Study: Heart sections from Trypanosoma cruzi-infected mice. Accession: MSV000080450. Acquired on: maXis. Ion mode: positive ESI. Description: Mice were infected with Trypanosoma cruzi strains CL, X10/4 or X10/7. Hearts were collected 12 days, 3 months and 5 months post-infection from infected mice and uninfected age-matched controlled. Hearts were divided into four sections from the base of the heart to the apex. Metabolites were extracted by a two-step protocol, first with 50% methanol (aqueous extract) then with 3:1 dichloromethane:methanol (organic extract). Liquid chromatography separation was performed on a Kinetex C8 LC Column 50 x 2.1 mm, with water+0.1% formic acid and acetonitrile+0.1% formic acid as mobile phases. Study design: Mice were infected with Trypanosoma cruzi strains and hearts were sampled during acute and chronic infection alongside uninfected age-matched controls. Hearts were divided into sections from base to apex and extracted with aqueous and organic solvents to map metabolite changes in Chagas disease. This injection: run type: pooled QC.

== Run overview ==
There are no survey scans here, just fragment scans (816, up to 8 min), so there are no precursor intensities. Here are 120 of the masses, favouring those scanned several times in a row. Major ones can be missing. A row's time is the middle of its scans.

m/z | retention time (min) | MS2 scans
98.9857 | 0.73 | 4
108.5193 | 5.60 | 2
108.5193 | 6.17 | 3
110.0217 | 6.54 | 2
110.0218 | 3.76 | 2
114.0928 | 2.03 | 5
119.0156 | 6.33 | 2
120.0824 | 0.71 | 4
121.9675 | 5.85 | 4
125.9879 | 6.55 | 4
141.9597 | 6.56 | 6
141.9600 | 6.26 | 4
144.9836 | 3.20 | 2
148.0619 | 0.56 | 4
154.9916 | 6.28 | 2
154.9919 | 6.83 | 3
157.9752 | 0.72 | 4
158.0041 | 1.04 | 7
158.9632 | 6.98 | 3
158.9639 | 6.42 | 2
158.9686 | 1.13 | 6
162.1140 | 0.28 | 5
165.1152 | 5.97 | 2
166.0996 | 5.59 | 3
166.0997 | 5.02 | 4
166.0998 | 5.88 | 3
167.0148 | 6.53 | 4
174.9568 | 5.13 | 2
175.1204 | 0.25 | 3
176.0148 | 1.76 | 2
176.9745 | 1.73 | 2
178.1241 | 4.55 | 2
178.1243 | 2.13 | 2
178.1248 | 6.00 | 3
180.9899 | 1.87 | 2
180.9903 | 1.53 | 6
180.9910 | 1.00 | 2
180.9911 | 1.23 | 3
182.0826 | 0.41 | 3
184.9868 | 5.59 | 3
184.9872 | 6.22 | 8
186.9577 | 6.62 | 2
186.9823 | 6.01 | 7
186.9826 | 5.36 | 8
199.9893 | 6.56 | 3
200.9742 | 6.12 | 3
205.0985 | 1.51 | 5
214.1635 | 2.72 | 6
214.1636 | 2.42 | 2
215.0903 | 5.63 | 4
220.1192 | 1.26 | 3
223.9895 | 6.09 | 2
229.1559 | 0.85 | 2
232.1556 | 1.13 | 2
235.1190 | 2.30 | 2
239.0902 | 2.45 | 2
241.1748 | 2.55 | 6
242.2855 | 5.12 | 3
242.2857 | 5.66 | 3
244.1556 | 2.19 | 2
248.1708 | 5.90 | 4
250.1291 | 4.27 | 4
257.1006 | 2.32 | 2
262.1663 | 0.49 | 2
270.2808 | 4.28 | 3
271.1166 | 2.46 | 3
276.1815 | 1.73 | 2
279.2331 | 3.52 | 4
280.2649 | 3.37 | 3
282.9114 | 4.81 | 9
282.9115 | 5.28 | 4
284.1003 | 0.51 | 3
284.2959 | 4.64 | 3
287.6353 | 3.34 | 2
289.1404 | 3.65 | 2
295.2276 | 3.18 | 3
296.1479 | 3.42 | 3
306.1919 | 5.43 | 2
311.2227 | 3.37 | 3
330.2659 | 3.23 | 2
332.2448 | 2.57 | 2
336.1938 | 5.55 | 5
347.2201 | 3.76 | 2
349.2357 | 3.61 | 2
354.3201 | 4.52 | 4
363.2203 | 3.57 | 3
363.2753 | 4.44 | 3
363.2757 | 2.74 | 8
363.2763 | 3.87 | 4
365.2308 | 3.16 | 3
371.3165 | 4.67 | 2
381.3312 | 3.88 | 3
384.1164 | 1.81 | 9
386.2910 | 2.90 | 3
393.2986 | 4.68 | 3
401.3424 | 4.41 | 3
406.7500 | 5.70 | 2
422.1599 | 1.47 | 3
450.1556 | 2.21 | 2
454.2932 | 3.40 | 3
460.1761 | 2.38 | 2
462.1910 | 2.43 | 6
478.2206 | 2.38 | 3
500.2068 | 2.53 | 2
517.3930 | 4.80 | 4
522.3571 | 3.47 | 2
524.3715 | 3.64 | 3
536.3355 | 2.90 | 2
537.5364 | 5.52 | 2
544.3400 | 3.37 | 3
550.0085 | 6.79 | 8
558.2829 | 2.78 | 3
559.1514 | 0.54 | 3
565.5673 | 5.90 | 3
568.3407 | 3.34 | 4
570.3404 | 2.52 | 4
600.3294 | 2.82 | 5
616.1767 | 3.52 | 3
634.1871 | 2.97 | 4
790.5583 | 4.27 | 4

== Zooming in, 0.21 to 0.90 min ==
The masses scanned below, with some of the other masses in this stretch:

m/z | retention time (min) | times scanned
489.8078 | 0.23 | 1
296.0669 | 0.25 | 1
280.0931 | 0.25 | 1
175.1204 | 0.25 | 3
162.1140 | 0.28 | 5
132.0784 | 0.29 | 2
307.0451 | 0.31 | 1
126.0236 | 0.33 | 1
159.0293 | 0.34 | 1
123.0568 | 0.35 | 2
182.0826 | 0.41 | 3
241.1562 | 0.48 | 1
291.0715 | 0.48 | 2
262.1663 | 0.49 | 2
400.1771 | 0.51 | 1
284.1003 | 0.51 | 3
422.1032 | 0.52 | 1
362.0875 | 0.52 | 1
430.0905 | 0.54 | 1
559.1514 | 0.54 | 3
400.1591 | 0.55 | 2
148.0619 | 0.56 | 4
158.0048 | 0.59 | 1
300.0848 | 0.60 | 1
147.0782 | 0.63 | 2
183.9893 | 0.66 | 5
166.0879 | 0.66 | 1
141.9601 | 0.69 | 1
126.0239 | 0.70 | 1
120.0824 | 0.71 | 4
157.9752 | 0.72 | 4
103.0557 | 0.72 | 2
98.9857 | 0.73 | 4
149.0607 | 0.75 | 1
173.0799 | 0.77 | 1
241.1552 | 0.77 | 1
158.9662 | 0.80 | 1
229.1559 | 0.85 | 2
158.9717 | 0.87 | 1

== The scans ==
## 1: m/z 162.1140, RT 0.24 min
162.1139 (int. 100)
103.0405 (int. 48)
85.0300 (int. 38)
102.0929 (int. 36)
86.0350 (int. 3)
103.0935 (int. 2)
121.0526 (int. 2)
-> Ion formula C7H16NO3+; adduct and structure open. (p = 1.00).
Assigned peaks:
  m/z 162.1139 C7H16NO3+ (precursor)
  m/z 103.0405 C4H7O3+ (C3H9N lost)
  m/z 102.0929 C5H12NO+ (C2H4O2 lost)
  m/z 85.0300 C4H5O2+

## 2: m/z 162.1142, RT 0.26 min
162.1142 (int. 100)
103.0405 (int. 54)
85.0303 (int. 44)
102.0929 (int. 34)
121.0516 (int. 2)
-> Ion formula C7H16NO3+; adduct and structure open. (p = 1.00). Likely class: Organonitrogen compounds.
Assigned peaks:
  m/z 162.1142 C7H16NO3+ (precursor)
  m/z 103.0405 C4H7O3+ (C3H9N lost)
  m/z 102.0929 C5H12NO+ (C2H4O2 lost)
  m/z 85.0303 C4H5O2+

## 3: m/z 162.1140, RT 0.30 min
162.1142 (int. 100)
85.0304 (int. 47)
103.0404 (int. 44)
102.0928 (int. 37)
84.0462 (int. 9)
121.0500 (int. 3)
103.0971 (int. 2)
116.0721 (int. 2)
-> Ion formula C7H16NO3+; adduct and structure open. (p = 1.00).
Assigned peaks:
  m/z 162.1142 C7H16NO3+ (precursor)
  m/z 103.0404 C4H7O3+ (C3H9N lost)
  m/z 102.0928 C5H12NO+ (C2H4O2 lost)
  m/z 85.0304 C4H5O2+
  m/z 84.0462 C4H6NO+

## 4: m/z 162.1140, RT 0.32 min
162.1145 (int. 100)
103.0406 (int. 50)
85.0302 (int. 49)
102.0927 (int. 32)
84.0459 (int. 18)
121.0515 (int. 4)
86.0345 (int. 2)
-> Ion formula C7H16NO3+; adduct and structure open. (p = 1.00). Likely class: Organonitrogen compounds.
Assigned peaks:
  m/z 162.1145 C7H16NO3+ (precursor)
  m/z 103.0406 C4H7O3+ (C3H9N lost)
  m/z 102.0927 C5H12NO+ (C2H4O2 lost)
  m/z 85.0302 C4H5O2+
  m/z 84.0459 C4H6NO+

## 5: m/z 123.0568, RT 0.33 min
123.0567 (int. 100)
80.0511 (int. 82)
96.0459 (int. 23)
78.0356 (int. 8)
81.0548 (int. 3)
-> [M+H]+ of C6H6N2O, probably Nicotinamide, NC(=O)c1cccnc1. (p = 0.78). Likely class: Pyridines and derivatives. A better scan would help confirm this.
Ranked candidates for C6H6N2O [M+H]+:
  Nicotinamide, NC(=O)c1cccnc1: 78%
  none of these: 22%
Assigned peaks:
  m/z 123.0567 C6H7N2O+ (precursor)
  m/z 96.0459 C5H6NO+ (HCN lost)
  m/z 80.0511 C5H6N+ (HNCO lost)
  m/z 78.0356 C5H4N+ (CH3NO lost)

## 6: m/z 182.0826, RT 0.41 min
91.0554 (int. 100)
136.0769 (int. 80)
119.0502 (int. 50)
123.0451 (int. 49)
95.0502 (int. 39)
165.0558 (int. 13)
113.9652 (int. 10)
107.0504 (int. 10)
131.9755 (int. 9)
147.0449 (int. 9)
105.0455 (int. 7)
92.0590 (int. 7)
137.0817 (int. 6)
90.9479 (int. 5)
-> Tyrosine, C9H11NO3, [M+H]+, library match (level 2). SMILES NC(Cc1ccc(O)cc1)C(=O)O A positional isomer or stereoisomer could give the same spectrum. Class: Carboxylic acids and derivatives.
Assigned peaks:
  m/z 165.0558 C9H9O3+ (NH3 lost)
  m/z 147.0449 C9H7O2+ (H2O + NH3 lost)
  m/z 136.0769 C8H10NO+ tyrosine immonium
  m/z 123.0451 C7H7O2+ (C2H5NO lost)
  m/z 119.0502 C8H7O+ (CH5NO2 lost)
  m/z 107.0504 C7H7O+ hydroxybenzyl
  m/z 95.0502 C6H7O+ (C3H5NO2 lost)
  m/z 91.0554 C7H7+ benzyl/tropylium

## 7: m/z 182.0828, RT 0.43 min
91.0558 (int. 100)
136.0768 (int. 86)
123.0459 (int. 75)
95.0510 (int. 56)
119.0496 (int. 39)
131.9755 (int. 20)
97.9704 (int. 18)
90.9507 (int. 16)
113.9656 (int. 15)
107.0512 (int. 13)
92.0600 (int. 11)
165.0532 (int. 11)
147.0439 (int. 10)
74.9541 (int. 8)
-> [M+H]+ of C9H11NO3. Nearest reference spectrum Tyrosine, NC(Cc1ccc(O)cc1)C(=O)O; the fit is partial, so an isomer is as likely.
Assigned peaks:
  m/z 147.0439 C9H7O2+ (H2O + NH3 lost)
  m/z 136.0768 C8H10NO+ (CH2O2 lost)
  m/z 123.0459 C7H7O2+ (C2H5NO lost)
  m/z 119.0496 C8H7O+ (CH5NO2 lost)
  m/z 107.0512 C7H7O+ (C2H5NO2 lost)
  m/z 95.0510 C6H7O+ (C3H5NO2 lost)
  m/z 91.0558 C7H7+ (C2H5NO3 lost)

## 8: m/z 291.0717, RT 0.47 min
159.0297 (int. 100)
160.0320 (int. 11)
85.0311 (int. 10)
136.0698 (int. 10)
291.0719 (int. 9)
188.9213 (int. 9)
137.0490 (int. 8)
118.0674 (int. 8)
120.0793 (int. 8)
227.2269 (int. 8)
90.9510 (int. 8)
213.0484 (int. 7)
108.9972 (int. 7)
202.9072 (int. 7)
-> Tentatively Inosine, O=c1nc[nH]c2c1ncn2C1OC(CO)C(O)C1O (C10H12N4O5, [M+Na]+). (p = 0.69). Likely class: Purine nucleosides. A better scan would help confirm this.
Ranked candidates for C10H12N4O5 [M+Na]+:
  Inosine, O=c1nc[nH]c2c1ncn2C1OC(CO)C(O)C1O: 69%
  Allopurinol riboside, OCC1OC(n2ncc3c(O)ncnc32)C(O)C1O: 4%
  none of these: 27%
Assigned peaks:
  m/z 291.0719 C10H12N4NaO5+ (precursor)
  m/z 213.0484 C6H10N2NaO5+ (C4H2N2 lost)
  m/z 159.0297 C5H4N4NaO+
  m/z 118.0674 C8H8N+
  m/z 85.0311 C4H5O2+

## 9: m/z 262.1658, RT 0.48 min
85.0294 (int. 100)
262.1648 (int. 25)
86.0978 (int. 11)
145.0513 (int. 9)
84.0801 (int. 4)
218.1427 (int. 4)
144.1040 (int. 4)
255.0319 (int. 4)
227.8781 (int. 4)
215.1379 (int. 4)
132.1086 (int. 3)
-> Level 3: CAR 5:0;O | C12H23NO5 | [M+H]+.
Assigned peaks:
  m/z 262.1648 C12H24NO5+ (precursor)
  m/z 218.1427 C10H20NO4+ (C2H4O lost)
  m/z 145.0513 C6H9O4+
  m/z 144.1040 C7H14NO2+
  m/z 86.0978 C5H12N+
  m/z 85.0294 C4H5O2+
  m/z 84.0801 C5H10N+

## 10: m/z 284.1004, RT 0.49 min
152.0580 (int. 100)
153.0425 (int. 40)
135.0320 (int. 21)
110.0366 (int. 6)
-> Likely formula C10H13N5O5 ([M+H]+, ion C10H14N5O5+). (p = 0.97).
Ranked candidates for C10H13N5O5 [M+H]+:
  Guanosine, Nc1nc2c(ncn2C2OC(CO)C(O)C2O)c(=O)[nH]1: 42%
  none of these: 58%
Assigned peaks:
  m/z 153.0425 C5H5N4O2+
  m/z 152.0580 C5H6N5O+
  m/z 135.0320 C5H3N4O+
  m/z 110.0366 C4H4N3O+

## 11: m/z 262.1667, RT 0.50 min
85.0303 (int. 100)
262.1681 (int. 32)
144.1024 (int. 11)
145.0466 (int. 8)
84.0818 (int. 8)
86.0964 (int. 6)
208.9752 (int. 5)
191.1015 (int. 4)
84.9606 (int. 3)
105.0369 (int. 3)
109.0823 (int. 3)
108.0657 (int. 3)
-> Level 3: CAR 5:0;O | C12H23NO5 | [M+H]+.
Assigned peaks:
  m/z 262.1681 C12H24NO5+ (precursor)
  m/z 144.1024 C7H14NO2+
  m/z 86.0964 C5H12N+
  m/z 85.0303 C4H5O2+
  m/z 84.0818 C5H10N+

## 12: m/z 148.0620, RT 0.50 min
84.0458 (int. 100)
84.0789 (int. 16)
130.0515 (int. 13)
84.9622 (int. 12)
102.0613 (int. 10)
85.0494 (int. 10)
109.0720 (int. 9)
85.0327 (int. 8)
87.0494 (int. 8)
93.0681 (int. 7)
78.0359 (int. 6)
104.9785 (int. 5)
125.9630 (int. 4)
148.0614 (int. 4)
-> Tentatively glutamic acid, NC(CCC(=O)O)C(=O)O (C5H9NO4, [M+H]+). (p = 0.61). Likely class: Carboxylic acids and derivatives. A better scan would help confirm this.
Ranked candidates for C5H9NO4 [M+H]+:
  glutamic acid, NC(CCC(=O)O)C(=O)O: 61%
  4-amino-4-(dioxiran-3-yl)butanoic acid, NC(CCC(=O)O)C1OO1: 3%
  none of these: 36%
Assigned peaks:
  m/z 148.0614 C5H10NO4+ (precursor)
  m/z 130.0515 C5H8NO3+ (H2O lost)
  m/z 84.0458 C4H6NO+ (CH2O2 + H2O lost)

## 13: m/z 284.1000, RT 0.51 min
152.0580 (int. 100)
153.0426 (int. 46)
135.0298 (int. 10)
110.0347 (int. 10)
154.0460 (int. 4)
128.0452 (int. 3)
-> Likely formula C10H13N5O5 ([M+H]+, ion C10H14N5O5+). (p = 0.98). Likely class: Purine nucleosides.
Ranked candidates for C10H13N5O5 [M+H]+:
  Guanosine, Nc1nc2c(ncn2C2OC(CO)C(O)C2O)c(=O)[nH]1: 43%
  none of these: 57%
Assigned peaks:
  m/z 153.0426 C5H5N4O2+
  m/z 152.0580 C5H6N5O+
  m/z 110.0347 C4H4N3O+

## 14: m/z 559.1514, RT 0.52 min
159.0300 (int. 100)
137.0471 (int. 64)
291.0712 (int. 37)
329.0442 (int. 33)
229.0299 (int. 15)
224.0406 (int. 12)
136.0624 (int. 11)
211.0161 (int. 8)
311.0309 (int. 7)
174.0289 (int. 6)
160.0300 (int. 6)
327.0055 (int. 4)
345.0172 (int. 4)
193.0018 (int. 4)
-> Comes out with scan 8, and together they fit one molecule, C10H12N4O5, as [M+Na]+ there and [2M+Na]+ here. The ion is then C20H24N8NaO10+.

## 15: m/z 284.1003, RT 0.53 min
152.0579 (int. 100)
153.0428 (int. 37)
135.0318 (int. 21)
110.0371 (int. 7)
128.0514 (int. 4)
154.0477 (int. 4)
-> Likely formula C10H13N5O5 ([M+H]+, ion C10H14N5O5+). (p = 0.98). Likely class: Purine nucleosides.
Ranked candidates for C10H13N5O5 [M+H]+:
  Guanosine, Nc1nc2c(ncn2C2OC(CO)C(O)C2O)c(=O)[nH]1: 42%
  none of these: 58%
Assigned peaks:
  m/z 153.0428 C5H5N4O2+
  m/z 152.0579 C5H6N5O+

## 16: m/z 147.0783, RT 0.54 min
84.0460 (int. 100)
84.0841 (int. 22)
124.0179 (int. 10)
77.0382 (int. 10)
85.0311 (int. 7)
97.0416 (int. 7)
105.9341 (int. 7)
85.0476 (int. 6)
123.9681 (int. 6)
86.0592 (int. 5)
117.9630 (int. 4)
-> [M+H]+ of C5H10N2O3, probably Glutamine, NC(=O)CCC(N)C(=O)O. (p = 0.85). Likely class: Carboxylic acids and derivatives. A better scan would help confirm this.
Ranked candidates for C5H10N2O3 [M+H]+:
  Glutamine, NC(=O)CCC(N)C(=O)O: 85%
  none of these: 15%
Assigned peaks:
  m/z 97.0416 C4H5N2O+
  m/z 86.0592 C4H8NO+ (CH3NO2 lost)
  m/z 85.0311 C4H5O2+ (CH6N2O lost)
  m/z 84.0460 C4H6NO+ (CH5NO2 lost)

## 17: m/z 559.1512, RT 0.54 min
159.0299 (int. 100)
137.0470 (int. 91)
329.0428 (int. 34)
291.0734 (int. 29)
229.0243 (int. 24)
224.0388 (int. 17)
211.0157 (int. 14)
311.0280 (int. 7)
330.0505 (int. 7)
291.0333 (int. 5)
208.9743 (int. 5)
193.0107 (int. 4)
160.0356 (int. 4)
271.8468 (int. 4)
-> Appears at about the same time as scan 8, and together they fit one molecule, C10H12N4O5, as [M+Na]+ there and [2M+Na]+ here. That would make the ion C20H24N8NaO10+.

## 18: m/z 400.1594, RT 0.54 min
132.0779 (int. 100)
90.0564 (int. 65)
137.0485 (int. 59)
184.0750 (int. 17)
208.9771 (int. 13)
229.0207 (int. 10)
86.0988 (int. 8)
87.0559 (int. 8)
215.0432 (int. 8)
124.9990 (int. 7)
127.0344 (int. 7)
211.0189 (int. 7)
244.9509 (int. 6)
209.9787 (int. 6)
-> By mass alone: 90.0564 C3H8NO2+, 87.0559 C3H7N2O+, 86.0988 C5H12N+.

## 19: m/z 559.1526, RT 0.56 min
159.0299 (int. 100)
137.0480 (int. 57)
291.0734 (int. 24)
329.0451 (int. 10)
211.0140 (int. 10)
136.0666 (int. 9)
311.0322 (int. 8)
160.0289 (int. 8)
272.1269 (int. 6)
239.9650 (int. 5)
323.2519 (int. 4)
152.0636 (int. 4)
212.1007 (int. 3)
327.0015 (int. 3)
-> Comes out with scan 8, and the two masses fit one molecule, C10H12N4O5, as [M+Na]+ there and [2M+Na]+ here. That would make the ion C20H24N8NaO10+.
Assigned peaks:
  m/z 137.0480 C5H5N4O+

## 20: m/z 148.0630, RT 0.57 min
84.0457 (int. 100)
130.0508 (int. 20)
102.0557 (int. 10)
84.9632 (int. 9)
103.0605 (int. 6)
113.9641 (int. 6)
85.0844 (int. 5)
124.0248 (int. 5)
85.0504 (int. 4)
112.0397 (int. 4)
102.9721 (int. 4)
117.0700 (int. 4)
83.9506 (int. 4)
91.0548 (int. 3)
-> By mass alone: 102.0557 C4H8NO2+, 84.0457 C4H6NO+. Often a marker: 84.0457 (glutamate or glutamine fragment); isomers are possible.

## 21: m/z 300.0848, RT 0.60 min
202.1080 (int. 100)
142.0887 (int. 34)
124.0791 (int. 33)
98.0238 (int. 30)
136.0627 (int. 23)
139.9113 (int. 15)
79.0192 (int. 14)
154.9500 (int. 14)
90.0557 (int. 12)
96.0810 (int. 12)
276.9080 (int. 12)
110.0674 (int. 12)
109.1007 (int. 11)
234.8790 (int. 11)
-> Likely formula C9H18NO8P ([M+H]+, ion C9H19NO8P+). (p = 0.90).
Ranked candidates for C9H18NO8P [M+H]+:
  Phosphopantothenic acid, CC(C)(COP(=O)(O)O)C(O)C(=O)NCCC(=O)O: 47%
  none of these: 53%
Assigned peaks:
  m/z 202.1080 C9H16NO4+ (H3PO4 lost)
  m/z 142.0887 C7H12NO2+
  m/z 136.0627 C4H10NO4+
  m/z 109.1007 C8H13+
  m/z 98.0238 C4H4NO2+
  m/z 96.0810 C6H10N+
  m/z 90.0557 C3H8NO2+
  m/z 79.0192 C5H3O+

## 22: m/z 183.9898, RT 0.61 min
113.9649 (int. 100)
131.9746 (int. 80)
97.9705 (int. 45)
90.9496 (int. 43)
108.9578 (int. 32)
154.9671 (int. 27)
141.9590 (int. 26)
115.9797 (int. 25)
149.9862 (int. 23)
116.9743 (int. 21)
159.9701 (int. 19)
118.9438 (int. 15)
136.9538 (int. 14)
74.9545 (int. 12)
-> Likely inorganic or metal-containing ion. (p = 0.80)

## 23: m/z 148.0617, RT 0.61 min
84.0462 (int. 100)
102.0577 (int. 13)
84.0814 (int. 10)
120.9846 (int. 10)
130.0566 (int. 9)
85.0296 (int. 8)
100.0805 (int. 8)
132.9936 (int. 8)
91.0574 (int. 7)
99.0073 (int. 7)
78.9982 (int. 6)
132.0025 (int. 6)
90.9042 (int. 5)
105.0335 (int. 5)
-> Tentatively glutamic acid, NC(CCC(=O)O)C(=O)O (C5H9NO4, [M+H]+). (p = 0.62). Likely class: Carboxylic acids and derivatives. A better scan would help confirm this.
Ranked candidates for C5H9NO4 [M+H]+:
  glutamic acid, NC(CCC(=O)O)C(=O)O: 62%
  4-amino-4-(dioxiran-3-yl)butanoic acid, NC(CCC(=O)O)C1OO1: 3%
  none of these: 35%
Assigned peaks:
  m/z 102.0577 C4H8NO2+ (CH2O2 lost)
  m/z 99.0073 C4H3O3+
  m/z 85.0296 C4H5O2+ (CH5NO2 lost)
  m/z 84.0462 C4H6NO+ (CH2O2 + H2O lost)

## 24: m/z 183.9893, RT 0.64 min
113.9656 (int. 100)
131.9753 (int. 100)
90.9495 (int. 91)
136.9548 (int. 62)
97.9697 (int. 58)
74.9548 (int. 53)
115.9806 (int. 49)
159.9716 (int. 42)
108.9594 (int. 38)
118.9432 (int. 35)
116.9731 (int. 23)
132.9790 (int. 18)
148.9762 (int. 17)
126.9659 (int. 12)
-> Likely inorganic or metal-containing ion. (p = 0.80)

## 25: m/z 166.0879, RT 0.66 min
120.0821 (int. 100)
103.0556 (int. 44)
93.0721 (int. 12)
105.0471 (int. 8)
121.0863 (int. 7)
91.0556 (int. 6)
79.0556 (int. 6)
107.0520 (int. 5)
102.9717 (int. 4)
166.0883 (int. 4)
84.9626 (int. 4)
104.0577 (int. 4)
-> Level 2: Phenylalanine | C9H11NO2 | [M+H]+ | NC(Cc1ccccc1)C(=O)O Regioisomers cannot be ruled out by MS2. Compound class: Organic acids and derivatives / Carboxylic acids and derivatives.
Assigned peaks:
  m/z 166.0883 C9H12NO2+ (precursor)
  m/z 120.0821 C8H10N+ phenylalanine immonium
  m/z 107.0520 C7H7O+ (C2H5NO lost)
  m/z 103.0556 C8H7+ (CH5NO2 lost)
  m/z 93.0721 C7H9+ (C2H3NO2 lost)
  m/z 91.0556 C7H7+ benzyl/tropylium
  m/z 79.0556 C6H7+ (C3H5NO2 lost)

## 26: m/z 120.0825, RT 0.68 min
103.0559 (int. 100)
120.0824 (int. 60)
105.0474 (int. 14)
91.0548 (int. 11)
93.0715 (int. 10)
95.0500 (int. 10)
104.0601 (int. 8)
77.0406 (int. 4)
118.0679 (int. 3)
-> Ion formula C8H10N+; adduct and structure open. A better scan would help confirm this. (p = 0.98).
Assigned peaks:
  m/z 120.0824 C8H10N+ (precursor)
  m/z 103.0559 C8H7+ (NH3 lost)
  m/z 93.0715 C7H9+ (HCN lost)
  m/z 91.0548 C7H7+ (CH3N lost)
  m/z 77.0406 C6H5+ (C2H5N lost)

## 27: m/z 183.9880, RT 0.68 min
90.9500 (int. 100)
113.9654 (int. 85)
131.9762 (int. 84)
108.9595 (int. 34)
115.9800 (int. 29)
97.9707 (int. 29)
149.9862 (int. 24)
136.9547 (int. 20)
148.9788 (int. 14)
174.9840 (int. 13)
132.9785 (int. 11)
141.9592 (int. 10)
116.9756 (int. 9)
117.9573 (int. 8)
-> Likely inorganic or metal-containing ion. (p = 0.80)

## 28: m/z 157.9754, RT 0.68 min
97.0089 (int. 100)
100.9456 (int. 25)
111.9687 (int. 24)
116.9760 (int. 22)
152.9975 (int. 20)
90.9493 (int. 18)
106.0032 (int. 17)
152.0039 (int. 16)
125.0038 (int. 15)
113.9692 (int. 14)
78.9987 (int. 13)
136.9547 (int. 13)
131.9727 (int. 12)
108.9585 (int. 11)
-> Likely inorganic or metal-containing ion. A better scan would help confirm this. (p = 0.78)

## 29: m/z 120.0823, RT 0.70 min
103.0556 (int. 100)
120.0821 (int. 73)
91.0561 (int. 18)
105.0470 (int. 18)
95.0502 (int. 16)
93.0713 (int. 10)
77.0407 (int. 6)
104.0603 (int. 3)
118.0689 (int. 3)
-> Ion formula C8H10N+; adduct and structure open. Possibly formed in the source. (p = 1.00).
Assigned peaks:
  m/z 120.0821 C8H10N+ (precursor)
  m/z 103.0556 C8H7+ (NH3 lost)
  m/z 93.0713 C7H9+ (HCN lost)
  m/z 91.0561 C7H7+ (CH3N lost)
  m/z 77.0407 C6H5+ (C2H5N lost)

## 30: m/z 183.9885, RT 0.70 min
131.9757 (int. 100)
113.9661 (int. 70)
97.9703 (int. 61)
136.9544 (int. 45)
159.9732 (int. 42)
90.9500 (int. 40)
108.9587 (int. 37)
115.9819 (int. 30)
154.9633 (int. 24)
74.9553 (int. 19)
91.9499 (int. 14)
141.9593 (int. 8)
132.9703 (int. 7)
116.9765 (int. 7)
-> Likely inorganic or metal-containing ion. (p = 0.80)

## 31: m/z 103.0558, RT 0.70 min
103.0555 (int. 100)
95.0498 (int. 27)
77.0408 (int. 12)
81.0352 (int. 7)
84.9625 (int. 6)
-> Tentative composition C8H7+.

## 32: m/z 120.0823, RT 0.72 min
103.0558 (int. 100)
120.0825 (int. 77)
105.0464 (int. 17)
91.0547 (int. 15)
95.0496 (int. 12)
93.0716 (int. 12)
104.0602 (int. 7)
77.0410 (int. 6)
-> Ion formula C8H10N+; adduct and structure open. Possibly formed in the source. (p = 1.00).
Assigned peaks:
  m/z 120.0825 C8H10N+ (precursor)
  m/z 103.0558 C8H7+ (NH3 lost)
  m/z 93.0716 C7H9+ (HCN lost)
  m/z 91.0547 C7H7+ (CH3N lost)
  m/z 77.0410 C6H5+ (C2H5N lost)

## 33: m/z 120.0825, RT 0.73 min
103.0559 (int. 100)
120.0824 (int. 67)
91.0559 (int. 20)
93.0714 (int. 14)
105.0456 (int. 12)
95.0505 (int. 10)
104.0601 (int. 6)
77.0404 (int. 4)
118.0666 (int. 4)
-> Ion formula C8H10N+; adduct and structure open. A better scan would help confirm this. (p = 0.96).
Assigned peaks:
  m/z 120.0824 C8H10N+ (precursor)
  m/z 103.0559 C8H7+ (NH3 lost)
  m/z 93.0714 C7H9+ (HCN lost)
  m/z 91.0559 C7H7+ (CH3N lost)

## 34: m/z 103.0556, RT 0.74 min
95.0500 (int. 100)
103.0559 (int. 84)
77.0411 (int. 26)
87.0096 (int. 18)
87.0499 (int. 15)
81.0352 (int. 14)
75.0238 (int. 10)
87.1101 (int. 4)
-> Tentative composition C8H7+. This ion alone may not settle the call.

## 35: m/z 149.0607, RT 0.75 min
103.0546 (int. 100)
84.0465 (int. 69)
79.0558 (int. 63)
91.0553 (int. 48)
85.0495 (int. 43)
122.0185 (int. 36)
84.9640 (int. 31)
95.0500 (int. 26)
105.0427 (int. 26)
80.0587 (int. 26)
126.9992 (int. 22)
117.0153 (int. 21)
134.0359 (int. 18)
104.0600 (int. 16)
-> Ion formula C9H9O2+; adduct and structure open. Some main peaks are unassigned, so the spectrum may be mixed.

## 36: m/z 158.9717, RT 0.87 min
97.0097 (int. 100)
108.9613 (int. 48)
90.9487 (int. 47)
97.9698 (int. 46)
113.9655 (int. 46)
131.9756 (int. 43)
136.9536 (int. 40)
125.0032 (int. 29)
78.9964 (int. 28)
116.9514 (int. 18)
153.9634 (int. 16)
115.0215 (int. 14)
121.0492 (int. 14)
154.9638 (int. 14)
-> Likely inorganic or metal-containing ion. (p = 0.80)

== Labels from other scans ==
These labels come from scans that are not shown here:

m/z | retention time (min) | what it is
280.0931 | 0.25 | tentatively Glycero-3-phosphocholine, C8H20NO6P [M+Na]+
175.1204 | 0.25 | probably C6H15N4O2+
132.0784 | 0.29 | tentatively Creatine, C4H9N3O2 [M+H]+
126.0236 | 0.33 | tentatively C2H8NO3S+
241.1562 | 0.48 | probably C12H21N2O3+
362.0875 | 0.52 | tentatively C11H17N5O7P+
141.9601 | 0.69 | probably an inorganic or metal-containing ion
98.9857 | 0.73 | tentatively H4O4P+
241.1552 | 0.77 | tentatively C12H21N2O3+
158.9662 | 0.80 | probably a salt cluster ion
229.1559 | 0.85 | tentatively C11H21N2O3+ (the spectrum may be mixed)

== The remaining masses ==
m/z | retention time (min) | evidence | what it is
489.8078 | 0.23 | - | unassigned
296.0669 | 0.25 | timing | probably [M+K]+ of the molecule that gives 280.0931 (tentatively Glycero-3-phosphocholine)
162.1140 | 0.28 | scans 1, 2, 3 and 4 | C7H16NO3+
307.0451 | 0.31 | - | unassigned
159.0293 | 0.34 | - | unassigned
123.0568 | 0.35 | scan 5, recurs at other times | likely Nicotinamide, C6H6N2O [M+H]+ (perhaps background, or a peak's tail)
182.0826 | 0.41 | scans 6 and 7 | putatively Tyrosine, C9H11NO3 [M+H]+
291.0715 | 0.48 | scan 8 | tentatively Inosine, C10H12N4O5 [M+Na]+
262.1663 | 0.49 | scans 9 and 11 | CAR 5:0;O, C12H23NO5 [M+H]+
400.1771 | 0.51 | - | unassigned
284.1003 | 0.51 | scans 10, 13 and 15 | probably C10H13N5O5 [M+H]+
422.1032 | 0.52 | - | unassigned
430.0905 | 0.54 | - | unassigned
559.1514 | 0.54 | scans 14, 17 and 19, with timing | probably [2M+Na]+ of the molecule that gives 291.0715 (tentatively Inosine)
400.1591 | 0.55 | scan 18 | unassigned
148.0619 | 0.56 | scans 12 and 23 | tentatively glutamic acid, C5H9NO4 [M+H]+
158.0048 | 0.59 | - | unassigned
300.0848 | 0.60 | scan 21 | probably C9H18NO8P [M+H]+
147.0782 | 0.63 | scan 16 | likely Glutamine, C5H10N2O3 [M+H]+
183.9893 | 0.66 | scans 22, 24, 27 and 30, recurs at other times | probably an inorganic or metal-containing ion (perhaps background, or a peak's tail)
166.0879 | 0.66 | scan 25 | putatively Phenylalanine, C9H11NO2 [M+H]+
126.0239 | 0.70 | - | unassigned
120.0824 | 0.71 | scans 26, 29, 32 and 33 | probably C8H10N+
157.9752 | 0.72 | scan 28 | probably an inorganic or metal-containing ion
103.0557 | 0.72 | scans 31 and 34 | tentatively C8H7+
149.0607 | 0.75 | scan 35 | probably C9H9O2+ (the spectrum may be mixed)
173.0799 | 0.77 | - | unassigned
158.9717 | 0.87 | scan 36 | probably an inorganic or metal-containing ion

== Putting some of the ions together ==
- At 0.25 min, 2 masses probably come from one molecule, tentatively Glycero-3-phosphocholine (C8H20NO6P): 280.0931 [M+Na]+ and 296.0669 [M+K]+.
- At 0.48 min, 2 masses probably come from one molecule, tentatively Inosine (C10H12N4O5): 291.0715 [M+Na]+ and 559.1514 [2M+Na]+.